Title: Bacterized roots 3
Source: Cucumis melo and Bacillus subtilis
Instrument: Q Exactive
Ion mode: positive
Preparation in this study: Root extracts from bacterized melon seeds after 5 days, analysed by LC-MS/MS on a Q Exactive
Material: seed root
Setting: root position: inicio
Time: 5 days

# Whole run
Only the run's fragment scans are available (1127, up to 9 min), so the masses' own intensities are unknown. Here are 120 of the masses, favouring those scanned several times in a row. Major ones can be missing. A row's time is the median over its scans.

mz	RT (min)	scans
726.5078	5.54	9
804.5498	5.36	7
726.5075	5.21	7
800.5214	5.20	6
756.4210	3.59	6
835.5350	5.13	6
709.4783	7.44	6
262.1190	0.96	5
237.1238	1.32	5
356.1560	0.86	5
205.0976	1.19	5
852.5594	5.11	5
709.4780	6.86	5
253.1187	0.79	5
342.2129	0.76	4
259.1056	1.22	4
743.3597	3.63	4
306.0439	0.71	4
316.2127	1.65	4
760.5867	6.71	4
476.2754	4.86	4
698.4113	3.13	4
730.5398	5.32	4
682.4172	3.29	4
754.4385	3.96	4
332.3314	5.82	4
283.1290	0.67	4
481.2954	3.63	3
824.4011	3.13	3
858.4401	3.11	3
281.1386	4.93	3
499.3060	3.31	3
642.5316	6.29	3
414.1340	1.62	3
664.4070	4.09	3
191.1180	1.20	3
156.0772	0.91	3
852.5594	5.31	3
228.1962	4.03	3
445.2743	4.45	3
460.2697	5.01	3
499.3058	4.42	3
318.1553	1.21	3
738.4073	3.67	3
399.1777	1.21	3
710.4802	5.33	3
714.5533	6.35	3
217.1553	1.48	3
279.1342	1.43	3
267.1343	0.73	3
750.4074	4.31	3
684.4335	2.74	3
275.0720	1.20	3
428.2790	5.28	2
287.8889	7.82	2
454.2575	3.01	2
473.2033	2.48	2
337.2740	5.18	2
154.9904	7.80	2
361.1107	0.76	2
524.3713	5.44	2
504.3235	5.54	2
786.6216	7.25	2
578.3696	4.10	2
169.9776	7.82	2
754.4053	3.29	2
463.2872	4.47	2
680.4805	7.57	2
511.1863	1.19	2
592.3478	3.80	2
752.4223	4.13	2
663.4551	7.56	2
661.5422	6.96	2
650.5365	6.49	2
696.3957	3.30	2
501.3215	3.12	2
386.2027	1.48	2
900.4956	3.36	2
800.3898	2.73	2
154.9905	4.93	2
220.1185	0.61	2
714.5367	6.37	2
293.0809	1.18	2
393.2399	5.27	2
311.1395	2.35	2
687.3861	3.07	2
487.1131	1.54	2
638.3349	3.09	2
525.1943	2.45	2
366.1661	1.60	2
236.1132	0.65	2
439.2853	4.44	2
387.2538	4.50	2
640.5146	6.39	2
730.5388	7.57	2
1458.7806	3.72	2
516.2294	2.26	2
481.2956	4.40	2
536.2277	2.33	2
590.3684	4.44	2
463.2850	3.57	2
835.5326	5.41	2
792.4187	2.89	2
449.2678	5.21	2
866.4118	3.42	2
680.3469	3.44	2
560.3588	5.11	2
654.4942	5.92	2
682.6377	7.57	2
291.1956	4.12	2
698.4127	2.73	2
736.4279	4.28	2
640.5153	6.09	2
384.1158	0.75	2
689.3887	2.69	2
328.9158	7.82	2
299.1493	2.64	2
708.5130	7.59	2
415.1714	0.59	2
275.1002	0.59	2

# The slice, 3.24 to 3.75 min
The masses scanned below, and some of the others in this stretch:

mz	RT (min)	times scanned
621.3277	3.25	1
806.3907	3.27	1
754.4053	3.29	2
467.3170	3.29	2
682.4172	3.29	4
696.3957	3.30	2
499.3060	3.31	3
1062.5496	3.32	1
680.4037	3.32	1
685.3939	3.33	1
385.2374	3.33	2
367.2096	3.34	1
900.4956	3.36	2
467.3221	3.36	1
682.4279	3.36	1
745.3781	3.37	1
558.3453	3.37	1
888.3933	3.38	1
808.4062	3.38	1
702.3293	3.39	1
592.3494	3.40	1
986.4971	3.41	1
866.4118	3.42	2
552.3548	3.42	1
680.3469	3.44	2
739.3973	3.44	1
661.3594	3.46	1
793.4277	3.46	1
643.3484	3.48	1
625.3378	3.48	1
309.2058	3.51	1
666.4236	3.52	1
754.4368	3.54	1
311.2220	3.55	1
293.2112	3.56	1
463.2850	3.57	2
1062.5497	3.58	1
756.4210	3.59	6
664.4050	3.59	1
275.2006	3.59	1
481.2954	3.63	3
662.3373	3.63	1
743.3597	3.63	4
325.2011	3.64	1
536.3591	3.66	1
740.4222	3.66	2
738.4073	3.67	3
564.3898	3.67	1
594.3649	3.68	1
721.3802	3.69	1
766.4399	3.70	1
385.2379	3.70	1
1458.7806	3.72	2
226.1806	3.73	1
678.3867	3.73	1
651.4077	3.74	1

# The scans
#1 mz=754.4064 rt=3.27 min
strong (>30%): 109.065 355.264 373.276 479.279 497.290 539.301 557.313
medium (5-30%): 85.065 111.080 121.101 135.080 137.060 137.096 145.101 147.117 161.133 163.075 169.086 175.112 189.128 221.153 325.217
Best ion formula, uncertain: C38H60NO14+.
Peak formulas, by exact mass:
557.313: C32H45O8+ (loss of C6H15NO6)
497.290: C30H41O6+
373.276: C27H35N+•
355.264: C24H35O2+
325.217: C22H29O2+
221.153: C14H21O2+
189.128: C13H17O+
175.112: C12H15O+
169.086: C9H13O3+
163.075: C10H11O2+
161.133: C12H17+
147.117: C11H15+
145.101: C11H13+
137.096: C9H13O+
137.060: C8H9O2+
135.080: C9H11O+
121.101: C9H13+
111.080: C7H11O+
109.065: C7H9O+
85.065: C5H9O+

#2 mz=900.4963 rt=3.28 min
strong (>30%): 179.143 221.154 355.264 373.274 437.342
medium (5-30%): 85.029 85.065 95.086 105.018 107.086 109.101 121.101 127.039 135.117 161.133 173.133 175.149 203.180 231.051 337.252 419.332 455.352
Ion C45H74NO17+, likely [M+NH4]+ of C45H70O17; structure open.
Peak formulas, by exact mass:
455.352: C30H47O3+
437.342: C30H45O2+
419.332: C30H43O+
373.274: C24H37O3+
355.264: C24H35O2+
337.252: C24H33O+
231.051: C9H11O7+
221.154: C14H21O2+
203.180: C15H23+
179.143: C12H19O+
175.149: C13H19+
173.133: C13H17+
161.133: C12H17+
135.117: C10H15+
127.039: C6H7O3+
121.101: C9H13+
109.101: C8H13+
107.086: C8H11+
105.018: C3H5O4+
95.086: C7H11+
85.065: C5H9O+
85.029: C4H5O2+

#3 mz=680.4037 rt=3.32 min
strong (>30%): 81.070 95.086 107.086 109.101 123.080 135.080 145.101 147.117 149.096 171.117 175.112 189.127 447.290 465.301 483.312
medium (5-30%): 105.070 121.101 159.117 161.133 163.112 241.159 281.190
Ion C36H58NO11+, likely [M+NH4]+ of C36H54O11; structure open. Likely class: Steroids and steroid derivatives.
Peak formulas, by exact mass:
483.312: C30H43O5+ (loss of C6H15NO6)
281.190: C20H25O+
241.159: C17H21O+
189.127: C13H17O+
175.112: C12H15O+
171.117: C13H15+
163.112: C11H15O+
161.133: C12H17+
159.117: C12H15+
149.096: C10H13O+
147.117: C11H15+
145.101: C11H13+
135.080: C9H11O+
123.080: C8H11O+
121.101: C9H13+
109.101: C8H13+
107.086: C8H11+
105.070: C8H9+
95.086: C7H11+
81.070: C6H9+

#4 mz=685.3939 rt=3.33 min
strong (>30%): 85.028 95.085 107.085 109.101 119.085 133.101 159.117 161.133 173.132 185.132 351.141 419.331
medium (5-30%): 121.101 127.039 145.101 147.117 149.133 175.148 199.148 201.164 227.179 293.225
Low-mass fragments fit 173.132 C13H17+, 161.133 C12H17+, 159.117 C12H15+, 149.133 C11H17+, 147.117 C11H15+, 145.101 C11H13+, 127.039 C6H7O3+, 121.101 C9H13+, 119.085 C9H11+, 109.101 C8H13+, 107.085 C8H11+, 95.085 C7H11+, 85.028 C4H5O2+. Formula candidates: C32H62O13P+, score 0.29; C37H58NaO10+, score 0.09. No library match.

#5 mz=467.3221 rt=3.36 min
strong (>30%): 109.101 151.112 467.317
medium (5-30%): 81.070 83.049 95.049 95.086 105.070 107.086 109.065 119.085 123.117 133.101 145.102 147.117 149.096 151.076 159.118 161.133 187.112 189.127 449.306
Formula candidates: C23H47O9+, score 0.76. The first would be C23H46O9 as [M+H]+. Under C23H47O9+: fragments: 189.127 C13H17O+, 187.112 C13H15O+, 161.133 C12H17+, 159.118 C12H15+, 151.112 C10H15O+, 151.076 C9H11O2+, 149.096 C10H13O+, 147.117 C11H15+, 145.102 C11H13+, 133.101 C10H13+, 123.117 C9H15+, 119.085 C9H11+, 109.101 C8H13+, 109.065 C7H9O+, 107.086 C8H11+, 105.070 C8H9+, 95.086 C7H11+, 95.049 C6H7O+, 83.049 C5H7O+, 81.070 C6H9+. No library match.

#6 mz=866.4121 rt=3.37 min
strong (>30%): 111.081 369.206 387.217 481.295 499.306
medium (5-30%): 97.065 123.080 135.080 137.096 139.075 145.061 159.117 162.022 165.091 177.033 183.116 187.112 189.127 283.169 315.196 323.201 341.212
Best ion formula, uncertain: C42H64N3O14S+.
Structure candidates for C42H63N3O14S [M+H]+, most likely first:
CC(=O)OC(C)(C)C(CC(=O)C(C)(O)C1C(O)CC2(C)C3CC=C4C(CC(O)C(=O)C4(C)C)C3(C)C(=O)CC12C)SCC(NC(=O)CCC(N)C(=O)O)C(=O)NCC(=O)O (in silico): 0.15
not listed: 0.85
Peak formulas, by exact mass:
315.196: C20H27O3+
189.127: C13H17O+
187.112: C13H15O+
183.116: C14H15+
165.091: C10H13O2+
162.022: C5H8NO3S+
159.117: C12H15+
145.061: C5H9N2O3+
139.075: C8H11O2+
137.096: C9H13O+
135.080: C9H11O+
123.080: C8H11O+
111.081: C7H11O+
97.065: C6H9O+

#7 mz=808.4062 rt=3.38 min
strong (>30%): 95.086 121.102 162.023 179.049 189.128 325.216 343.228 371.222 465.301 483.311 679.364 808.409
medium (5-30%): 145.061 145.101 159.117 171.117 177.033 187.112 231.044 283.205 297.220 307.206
Losses from the precursor: C5H7NO3 to 679.364. Low-mass fragments fit 171.117 C13H15+, 159.117 C12H15+, 145.101 C11H13+, 145.061 C5H9N2O3+, 121.102 C9H13+, 95.086 C7H11+. No formula scored well. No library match.

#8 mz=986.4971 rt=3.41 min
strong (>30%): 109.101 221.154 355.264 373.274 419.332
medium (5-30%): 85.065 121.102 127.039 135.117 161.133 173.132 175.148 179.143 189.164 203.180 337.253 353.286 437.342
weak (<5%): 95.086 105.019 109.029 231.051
Ion C48H76NO20+, likely [M+NH4]+ of C48H72O20; structure open.
Peak formulas, by exact mass:
437.342: C30H45O2+
419.332: C30H43O+
373.274: C24H37O3+
355.264: C24H35O2+
337.253: C24H33O+
231.051: C9H11O7+
221.154: C14H21O2+
203.180: C15H23+
189.164: C14H21+
179.143: C12H19O+
175.148: C13H19+
173.132: C13H17+
161.133: C12H17+
135.117: C10H15+
127.039: C6H7O3+
121.102: C9H13+
109.101: C8H13+
109.029: C6H5O2+
105.019: C3H5O4+
95.086: C7H11+
85.065: C5H9O+

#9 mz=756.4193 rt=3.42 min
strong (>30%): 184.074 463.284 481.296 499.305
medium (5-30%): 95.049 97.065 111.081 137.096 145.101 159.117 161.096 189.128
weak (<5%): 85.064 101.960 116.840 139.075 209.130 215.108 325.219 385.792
Low-mass fragments fit 159.117 C12H15+, 145.101 C11H13+, 137.096 C9H13O+, 111.081 C7H11O+, 97.065 C6H9O+, 95.049 C6H7O+. No formula scored well. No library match.

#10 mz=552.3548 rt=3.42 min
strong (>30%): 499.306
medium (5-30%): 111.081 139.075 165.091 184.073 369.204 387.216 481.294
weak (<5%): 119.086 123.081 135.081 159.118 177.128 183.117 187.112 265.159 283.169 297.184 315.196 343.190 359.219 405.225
Ion C30H50NO8+, likely [M+NH4]+ of C30H46O8; structure open. Likely class: Steroids and steroid derivatives.
Peak formulas, by exact mass:
499.306: C30H43O6+ (loss of 2 H2O + NH3)
481.294: C30H41O5+
315.196: C20H27O3+
283.169: C19H23O2+
165.091: C10H13O2+
139.075: C8H11O2+
111.081: C7H11O+

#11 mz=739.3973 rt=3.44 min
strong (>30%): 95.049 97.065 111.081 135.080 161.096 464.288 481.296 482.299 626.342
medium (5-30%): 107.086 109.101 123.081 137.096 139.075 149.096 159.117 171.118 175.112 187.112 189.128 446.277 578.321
Low-mass fragments fit 171.118 C13H15+, 159.117 C12H15+, 137.096 C9H13O+, 135.080 C9H11O+, 123.081 C8H11O+, 111.081 C7H11O+, 109.101 C8H13+, 107.086 C8H11+, 97.065 C6H9O+, 95.049 C6H7O+. No formula scored well. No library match.

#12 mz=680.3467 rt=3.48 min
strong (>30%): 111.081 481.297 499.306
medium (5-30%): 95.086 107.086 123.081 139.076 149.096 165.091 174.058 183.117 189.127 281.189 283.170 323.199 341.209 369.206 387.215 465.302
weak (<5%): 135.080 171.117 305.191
Low-mass fragments fit 149.096 C10H13O+, 139.076 C8H11O2+, 123.081 C8H11O+, 111.081 C7H11O+, 107.086 C8H11+, 95.086 C7H11+. No formula scored well. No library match.

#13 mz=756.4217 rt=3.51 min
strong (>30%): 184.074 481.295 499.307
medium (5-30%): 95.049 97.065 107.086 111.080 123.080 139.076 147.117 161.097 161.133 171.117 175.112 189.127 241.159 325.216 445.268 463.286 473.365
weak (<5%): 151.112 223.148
Low-mass fragments fit 171.117 C13H15+, 161.133 C12H17+, 147.117 C11H15+, 123.080 C8H11O+, 107.086 C8H11+, 97.065 C6H9O+, 95.049 C6H7O+. No formula scored well. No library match.

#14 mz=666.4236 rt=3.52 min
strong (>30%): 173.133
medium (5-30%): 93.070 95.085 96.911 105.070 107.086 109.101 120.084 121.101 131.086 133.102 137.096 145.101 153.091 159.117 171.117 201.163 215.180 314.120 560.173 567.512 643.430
Ion C36H60NO10+, likely [M+NH4]+ of C36H56O10; structure open.
Peak formulas, by exact mass:
215.180: C16H23+
201.163: C15H21+
173.133: C13H17+
171.117: C13H15+
159.117: C12H15+
153.091: C9H13O2+
145.101: C11H13+
137.096: C9H13O+
133.102: C10H13+
131.086: C10H11+
121.101: C9H13+
109.101: C8H13+
107.086: C8H11+
105.070: C8H9+
95.085: C7H11+
93.070: C7H9+

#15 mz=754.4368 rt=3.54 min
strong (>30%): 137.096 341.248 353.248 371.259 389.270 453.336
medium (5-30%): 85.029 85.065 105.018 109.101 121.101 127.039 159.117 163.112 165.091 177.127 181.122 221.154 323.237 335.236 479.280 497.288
Low-mass fragments fit 163.112 C11H15O+, 159.117 C12H15+, 137.096 C9H13O+, 127.039 C6H7O3+, 121.101 C9H13+, 109.101 C8H13+, 105.018 C3H5O4+, 85.065 C5H9O+, 85.029 C4H5O2+. Formula candidates: C39H64NO13+, score 0.49. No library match.

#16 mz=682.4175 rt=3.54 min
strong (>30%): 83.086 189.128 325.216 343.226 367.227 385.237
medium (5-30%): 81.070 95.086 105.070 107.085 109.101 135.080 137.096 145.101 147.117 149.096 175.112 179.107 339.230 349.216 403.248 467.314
Ion C36H60NO11+, likely [M+NH4]+ of C36H56O11; structure open. A better scan would help confirm this.
Peak formulas, by exact mass:
403.248: C24H35O5+
385.237: C24H33O4+
367.227: C24H31O3+
349.216: C24H29O2+
343.226: C22H31O3+
325.216: C22H29O2+
189.128: C13H17O+
179.107: C11H15O2+
175.112: C12H15O+
149.096: C10H13O+
147.117: C11H15+
145.101: C11H13+
137.096: C9H13O+
135.080: C9H11O+
109.101: C8H13+
107.085: C8H11+
105.070: C8H9+
95.086: C7H11+
83.086: C6H11+
81.070: C6H9+

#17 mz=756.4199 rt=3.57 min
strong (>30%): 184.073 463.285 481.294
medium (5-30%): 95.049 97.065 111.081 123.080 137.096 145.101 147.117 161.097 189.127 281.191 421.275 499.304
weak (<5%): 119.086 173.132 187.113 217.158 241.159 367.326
Low-mass fragments fit 147.117 C11H15+, 145.101 C11H13+, 123.080 C8H11O+, 111.081 C7H11O+, 97.065 C6H9O+, 95.049 C6H7O+. No formula scored well. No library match.

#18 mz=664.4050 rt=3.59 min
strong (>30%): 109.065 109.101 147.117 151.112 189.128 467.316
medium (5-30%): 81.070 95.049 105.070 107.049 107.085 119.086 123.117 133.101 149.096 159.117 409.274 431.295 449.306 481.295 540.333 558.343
Ion C36H58NO10+, likely [M+NH4]+ of C36H54O10; structure open.
Peak formulas, by exact mass:
558.343: C32H48NO7+ (loss of C4H10O3)
467.316: C30H43O4+ (loss of C6H15NO6)
409.274: C27H37O3+
189.128: C13H17O+
159.117: C12H15+
151.112: C10H15O+
149.096: C10H13O+
147.117: C11H15+
133.101: C10H13+
123.117: C9H15+
119.086: C9H11+
109.101: C8H13+
109.065: C7H9O+
107.085: C8H11+
107.049: C7H7O+
105.070: C8H9+
95.049: C6H7O+
81.070: C6H9+

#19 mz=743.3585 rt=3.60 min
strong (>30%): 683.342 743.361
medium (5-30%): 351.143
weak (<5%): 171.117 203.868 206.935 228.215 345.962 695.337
Tentatively Cucurbitacin B 2-O-beta-D-glucoside, CC(=O)OC(C)(C)C=CC(=O)C(C)(O)C1C(O)CC2(C)C3CC=C4C(CC(OC5OC(CO)C(O)C(O)C5O)C(=O)C4(C)C)C3(C)C(=O)CC12C or a related isomer (C38H56O13, [M+Na]+). A better scan would help confirm this.
Structure candidates for C38H56O13 [M+Na]+, most likely first:
Cucurbitacin B 2-O-beta-D-glucoside, CC(=O)OC(C)(C)C=CC(=O)C(C)(O)C1C(O)CC2(C)C3CC=C4C(CC(OC5OC(CO)C(O)C(O)C5O)C(=O)C4(C)C)C3(C)C(=O)CC12C: 0.11
CC(=O)OC1CC2(C)C3CC=C4C(CC(OC5OC(CO)C(O)C(O)C5O)C(=O)C4(C)C)C3(C)C(=O)CC2(C)C1C(C)(O)C(=O)C=CC(C)(C)O (in silico): 0.03
not listed: 0.86
Peak formulas, by exact mass:
743.361: precursor
683.342: C36H52NaO11+ (loss of C2H4O2)

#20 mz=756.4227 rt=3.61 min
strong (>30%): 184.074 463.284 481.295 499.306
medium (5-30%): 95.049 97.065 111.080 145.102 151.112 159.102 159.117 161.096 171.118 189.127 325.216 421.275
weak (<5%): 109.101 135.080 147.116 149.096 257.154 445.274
Low-mass fragments fit 171.118 C13H15+, 159.117 C12H15+, 159.102 C8H15O3+, 151.112 C10H15O+, 145.102 C11H13+, 111.080 C7H11O+, 97.065 C6H9O+, 95.049 C6H7O+. No formula scored well. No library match.

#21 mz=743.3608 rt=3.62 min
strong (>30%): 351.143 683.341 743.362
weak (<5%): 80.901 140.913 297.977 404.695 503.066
Likely Cucurbitacin B 2-O-beta-D-glucoside, CC(=O)OC(C)(C)C=CC(=O)C(C)(O)C1C(O)CC2(C)C3CC=C4C(CC(OC5OC(CO)C(O)C(O)C5O)C(=O)C4(C)C)C3(C)C(=O)CC12C or a close isomer (C38H56O13, [M+Na]+). Likely class: Steroids and steroid derivatives.
Structure candidates for C38H56O13 [M+Na]+, most likely first:
Cucurbitacin B 2-O-beta-D-glucoside, CC(=O)OC(C)(C)C=CC(=O)C(C)(O)C1C(O)CC2(C)C3CC=C4C(CC(OC5OC(CO)C(O)C(O)C5O)C(=O)C4(C)C)C3(C)C(=O)CC12C: 0.17
CC(=O)OC1CC2(C)C3CC=C4C(CC(OC5OC(CO)C(O)C(O)C5O)C(=O)C4(C)C)C3(C)C(=O)CC2(C)C1C(C)(O)C(=O)C=CC(C)(C)O (in silico): 0.03
not listed: 0.80
Peak formulas, by exact mass:
743.362: precursor
683.341: C36H52NaO11+ (loss of C2H4O2)
351.143: C16H24NaO7+

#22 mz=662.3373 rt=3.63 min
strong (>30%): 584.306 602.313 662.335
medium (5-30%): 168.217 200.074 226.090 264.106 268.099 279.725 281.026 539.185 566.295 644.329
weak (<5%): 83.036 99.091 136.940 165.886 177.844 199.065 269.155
Best ion formula, uncertain: C35H52NO9S+.
Peak formulas, by exact mass:
662.335: precursor
602.313: C33H48NO7S+ (loss of C2H4O2)
584.306: C33H46NO6S+ (loss of C2H6O3)
566.295: C33H44NO5S+
281.026: C16H9O3S+
269.155: C18H21O2+
264.106: C14H18NO2S+
226.090: C11H16NO2S+
200.074: C9H14NO2S+

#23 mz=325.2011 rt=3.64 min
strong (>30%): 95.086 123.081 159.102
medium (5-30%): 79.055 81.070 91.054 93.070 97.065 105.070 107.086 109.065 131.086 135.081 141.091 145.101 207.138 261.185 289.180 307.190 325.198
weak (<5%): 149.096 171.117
Composition C18H29O5+; not identified further.
Peak formulas, by exact mass:
325.198: precursor
307.190: C18H27O4+ (loss of H2O)
289.180: C18H25O3+ (loss of 2 H2O)
261.185: C17H25O2+ (loss of CH2O2 + H2O)
207.138: C13H19O2+ (loss of C5H10O3)
171.117: C13H15+
159.102: C8H15O3+ (loss of C10H14O2)
149.096: C10H13O+ (loss of C8H16O4)
145.101: C11H13+ (loss of C7H16O5)
141.091: C8H13O2+ (loss of C10H16O3)
135.081: C9H11O+ (loss of C9H18O4)
131.086: C10H11+ (loss of C8H18O5)
123.081: C8H11O+
109.065: C7H9O+
107.086: C8H11+
105.070: C8H9+
97.065: C6H9O+
95.086: C7H11+
93.070: C7H9+
91.054: C7H7+
81.070: C6H9+
79.055: C6H7+

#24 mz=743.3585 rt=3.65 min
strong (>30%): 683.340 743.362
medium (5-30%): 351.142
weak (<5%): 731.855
Best ion formula, uncertain: C38H56NaO13+. A better scan would help confirm this.
Structure candidates for C38H56O13 [M+Na]+, most likely first:
Cucurbitacin B 2-O-beta-D-glucoside, CC(=O)OC(C)(C)C=CC(=O)C(C)(O)C1C(O)CC2(C)C3CC=C4C(CC(OC5OC(CO)C(O)C(O)C5O)C(=O)C4(C)C)C3(C)C(=O)CC12C: 0.15
not listed: 0.85
Peak formulas, by exact mass:
743.362: precursor
683.340: C36H52NaO11+ (loss of C2H4O2)
351.142: C16H24NaO7+

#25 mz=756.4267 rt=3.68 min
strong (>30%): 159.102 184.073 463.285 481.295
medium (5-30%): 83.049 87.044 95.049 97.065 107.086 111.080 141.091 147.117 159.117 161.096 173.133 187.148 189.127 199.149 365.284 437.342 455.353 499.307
Low-mass fragments fit 173.133 C13H17+, 159.117 C12H15+, 159.102 C8H15O3+, 147.117 C11H15+, 141.091 C8H13O2+, 111.080 C7H11O+, 107.086 C8H11+, 97.065 C6H9O+, 95.049 C6H7O+, 87.044 C4H7O2+, 83.049 C5H7O+. Formula candidates: C49H58NO6+, score 0.33. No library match.

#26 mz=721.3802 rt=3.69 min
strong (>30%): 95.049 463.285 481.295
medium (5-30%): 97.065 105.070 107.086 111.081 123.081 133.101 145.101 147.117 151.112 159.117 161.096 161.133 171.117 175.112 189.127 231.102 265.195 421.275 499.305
Comes out with scan 21, and together they fit one molecule, C38H56O13, as [M+Na]+ there and [M+H]+ here. Neutral formula C38H56O13 ([M+H]+); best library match Cucurbitacin B 2-O-beta-D-glucoside, SMILES CC(=O)OC(C)(C)C=CC(=O)C(C)(O)C1C(O)CC2(C)C3CC=C4C(CC(OC5OC(CO)C(O)C(O)C5O)C(=O)C4(C)C)C3(C)C(=O)CC12C. No standard was run, so an isomer is possible. Belongs to Lipids and lipid-like molecules / Steroids and steroid derivatives.
Peak formulas, by exact mass:
499.305: C30H43O6+
481.295: C30H41O5+
463.285: C30H39O4+
421.275: C28H37O3+
265.195: C20H25+
231.102: C14H15O3+
189.127: C13H17O+
175.112: C12H15O+
171.117: C13H15+
161.133: C12H17+
161.096: C11H13O+
159.117: C12H15+
151.112: C10H15O+
147.117: C11H15+
145.101: C11H13+
133.101: C10H13+
123.081: C8H11O+
111.081: C7H11O+
107.086: C8H11+
105.070: C8H9+
97.065: C6H9O+
95.049: C6H7O+

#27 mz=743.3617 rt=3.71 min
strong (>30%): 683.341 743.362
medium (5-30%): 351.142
Likely Cucurbitacin B 2-O-beta-D-glucoside, CC(=O)OC(C)(C)C=CC(=O)C(C)(O)C1C(O)CC2(C)C3CC=C4C(CC(OC5OC(CO)C(O)C(O)C5O)C(=O)C4(C)C)C3(C)C(=O)CC12C or a close isomer (C38H56O13, [M+Na]+). Likely class: Steroids and steroid derivatives.
Structure candidates for C38H56O13 [M+Na]+, most likely first:
Cucurbitacin B 2-O-beta-D-glucoside, CC(=O)OC(C)(C)C=CC(=O)C(C)(O)C1C(O)CC2(C)C3CC=C4C(CC(OC5OC(CO)C(O)C(O)C5O)C(=O)C4(C)C)C3(C)C(=O)CC12C: 0.49
CC(=O)OC(C)(C)C=CC(=O)C(C)(O)C1C(OC2OC(CO)C(O)C(O)C2O)CC2(C)C3CC=C4C(CC(O)C(=O)C4(C)C)C3(C)C(=O)CC12C: 0.05
CC(=O)OC(C)(C)C=CC(=O)C(C)(O)C1C(O)CC2(C)C3CC=C4C(CC5OC6OC(CO)C(O)C(O)C6OC5(O)C4(C)C)C3(C)C(=O)CC12C: 0.05
not listed: 0.41
Peak formulas, by exact mass:
743.362: precursor
683.341: C36H52NaO11+ (loss of C2H4O2)
351.142: C16H24NaO7+

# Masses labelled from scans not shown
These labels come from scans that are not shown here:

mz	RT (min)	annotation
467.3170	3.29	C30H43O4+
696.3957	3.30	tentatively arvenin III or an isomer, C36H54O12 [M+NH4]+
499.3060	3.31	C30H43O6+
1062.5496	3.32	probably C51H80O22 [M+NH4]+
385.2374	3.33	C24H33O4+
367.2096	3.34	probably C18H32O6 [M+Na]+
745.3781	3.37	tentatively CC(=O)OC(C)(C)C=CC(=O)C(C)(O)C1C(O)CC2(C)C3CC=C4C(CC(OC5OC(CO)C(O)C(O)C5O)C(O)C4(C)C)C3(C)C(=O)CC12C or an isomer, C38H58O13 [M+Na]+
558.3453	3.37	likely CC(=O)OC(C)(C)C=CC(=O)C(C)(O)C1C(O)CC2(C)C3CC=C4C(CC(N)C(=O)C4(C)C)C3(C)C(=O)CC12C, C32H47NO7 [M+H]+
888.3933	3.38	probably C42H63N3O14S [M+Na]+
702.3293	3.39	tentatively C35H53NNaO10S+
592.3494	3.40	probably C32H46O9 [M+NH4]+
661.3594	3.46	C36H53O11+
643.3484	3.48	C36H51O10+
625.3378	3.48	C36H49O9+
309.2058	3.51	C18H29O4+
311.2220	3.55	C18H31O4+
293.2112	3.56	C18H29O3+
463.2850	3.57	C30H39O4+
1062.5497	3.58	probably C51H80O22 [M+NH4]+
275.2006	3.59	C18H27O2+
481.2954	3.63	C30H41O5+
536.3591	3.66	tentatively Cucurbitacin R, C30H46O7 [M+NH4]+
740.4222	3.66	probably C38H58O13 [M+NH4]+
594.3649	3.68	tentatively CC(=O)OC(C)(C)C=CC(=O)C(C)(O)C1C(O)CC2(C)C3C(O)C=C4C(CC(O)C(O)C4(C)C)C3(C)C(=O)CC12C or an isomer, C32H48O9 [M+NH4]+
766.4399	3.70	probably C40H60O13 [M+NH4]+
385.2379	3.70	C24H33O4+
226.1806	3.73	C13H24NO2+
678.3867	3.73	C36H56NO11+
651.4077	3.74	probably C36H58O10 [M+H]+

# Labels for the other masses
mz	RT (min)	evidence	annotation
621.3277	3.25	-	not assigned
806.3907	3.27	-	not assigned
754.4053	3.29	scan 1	tentatively C38H60NO14+
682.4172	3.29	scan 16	probably C36H56O11 [M+NH4]+
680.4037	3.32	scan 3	probably C36H54O11 [M+NH4]+
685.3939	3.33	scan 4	not assigned
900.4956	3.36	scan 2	probably C45H70O17 [M+NH4]+
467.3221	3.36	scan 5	not assigned
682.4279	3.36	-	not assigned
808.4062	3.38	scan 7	not assigned
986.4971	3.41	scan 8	probably C48H72O20 [M+NH4]+
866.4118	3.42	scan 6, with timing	probably [M+H]+ of the molecule that gives 888.3933 (C42H63N3O14S)
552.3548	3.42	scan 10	probably C30H46O8 [M+NH4]+
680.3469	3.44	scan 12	not assigned
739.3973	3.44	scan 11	not assigned
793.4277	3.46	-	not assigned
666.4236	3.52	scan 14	probably C36H56O10 [M+NH4]+
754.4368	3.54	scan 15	not assigned
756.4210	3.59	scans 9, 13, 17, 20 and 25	not assigned
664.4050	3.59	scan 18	probably C36H54O10 [M+NH4]+
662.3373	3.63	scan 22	tentatively C35H52NO9S+
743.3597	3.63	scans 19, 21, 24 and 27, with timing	probably [M+Na]+ of the molecule that gives 721.3802 (putatively Cucurbitacin B 2-O-beta-D-glucoside or an isomer)
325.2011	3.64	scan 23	C18H29O5+
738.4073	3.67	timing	probably [M+NH4]+ of the molecule that gives 721.3802 (putatively Cucurbitacin B 2-O-beta-D-glucoside or an isomer)
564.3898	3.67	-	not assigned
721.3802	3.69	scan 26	putatively Cucurbitacin B 2-O-beta-D-glucoside or an isomer, C38H56O13 [M+H]+
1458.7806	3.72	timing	probably [2M+NH4]+ of the molecule that gives 721.3802 (putatively Cucurbitacin B 2-O-beta-D-glucoside or an isomer)

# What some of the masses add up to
- At 3.38 min, 2 masses probably come from one molecule, C42H63N3O14S: 888.3933 [M+Na]+ and 866.4118 [M+H]+.
- At 3.69 min, 4 masses probably come from one molecule, putatively Cucurbitacin B 2-O-beta-D-glucoside or an isomer (C38H56O13): 721.3802 [M+H]+, 743.3597 [M+Na]+, 738.4073 [M+NH4]+ and 1458.7806 [2M+NH4]+.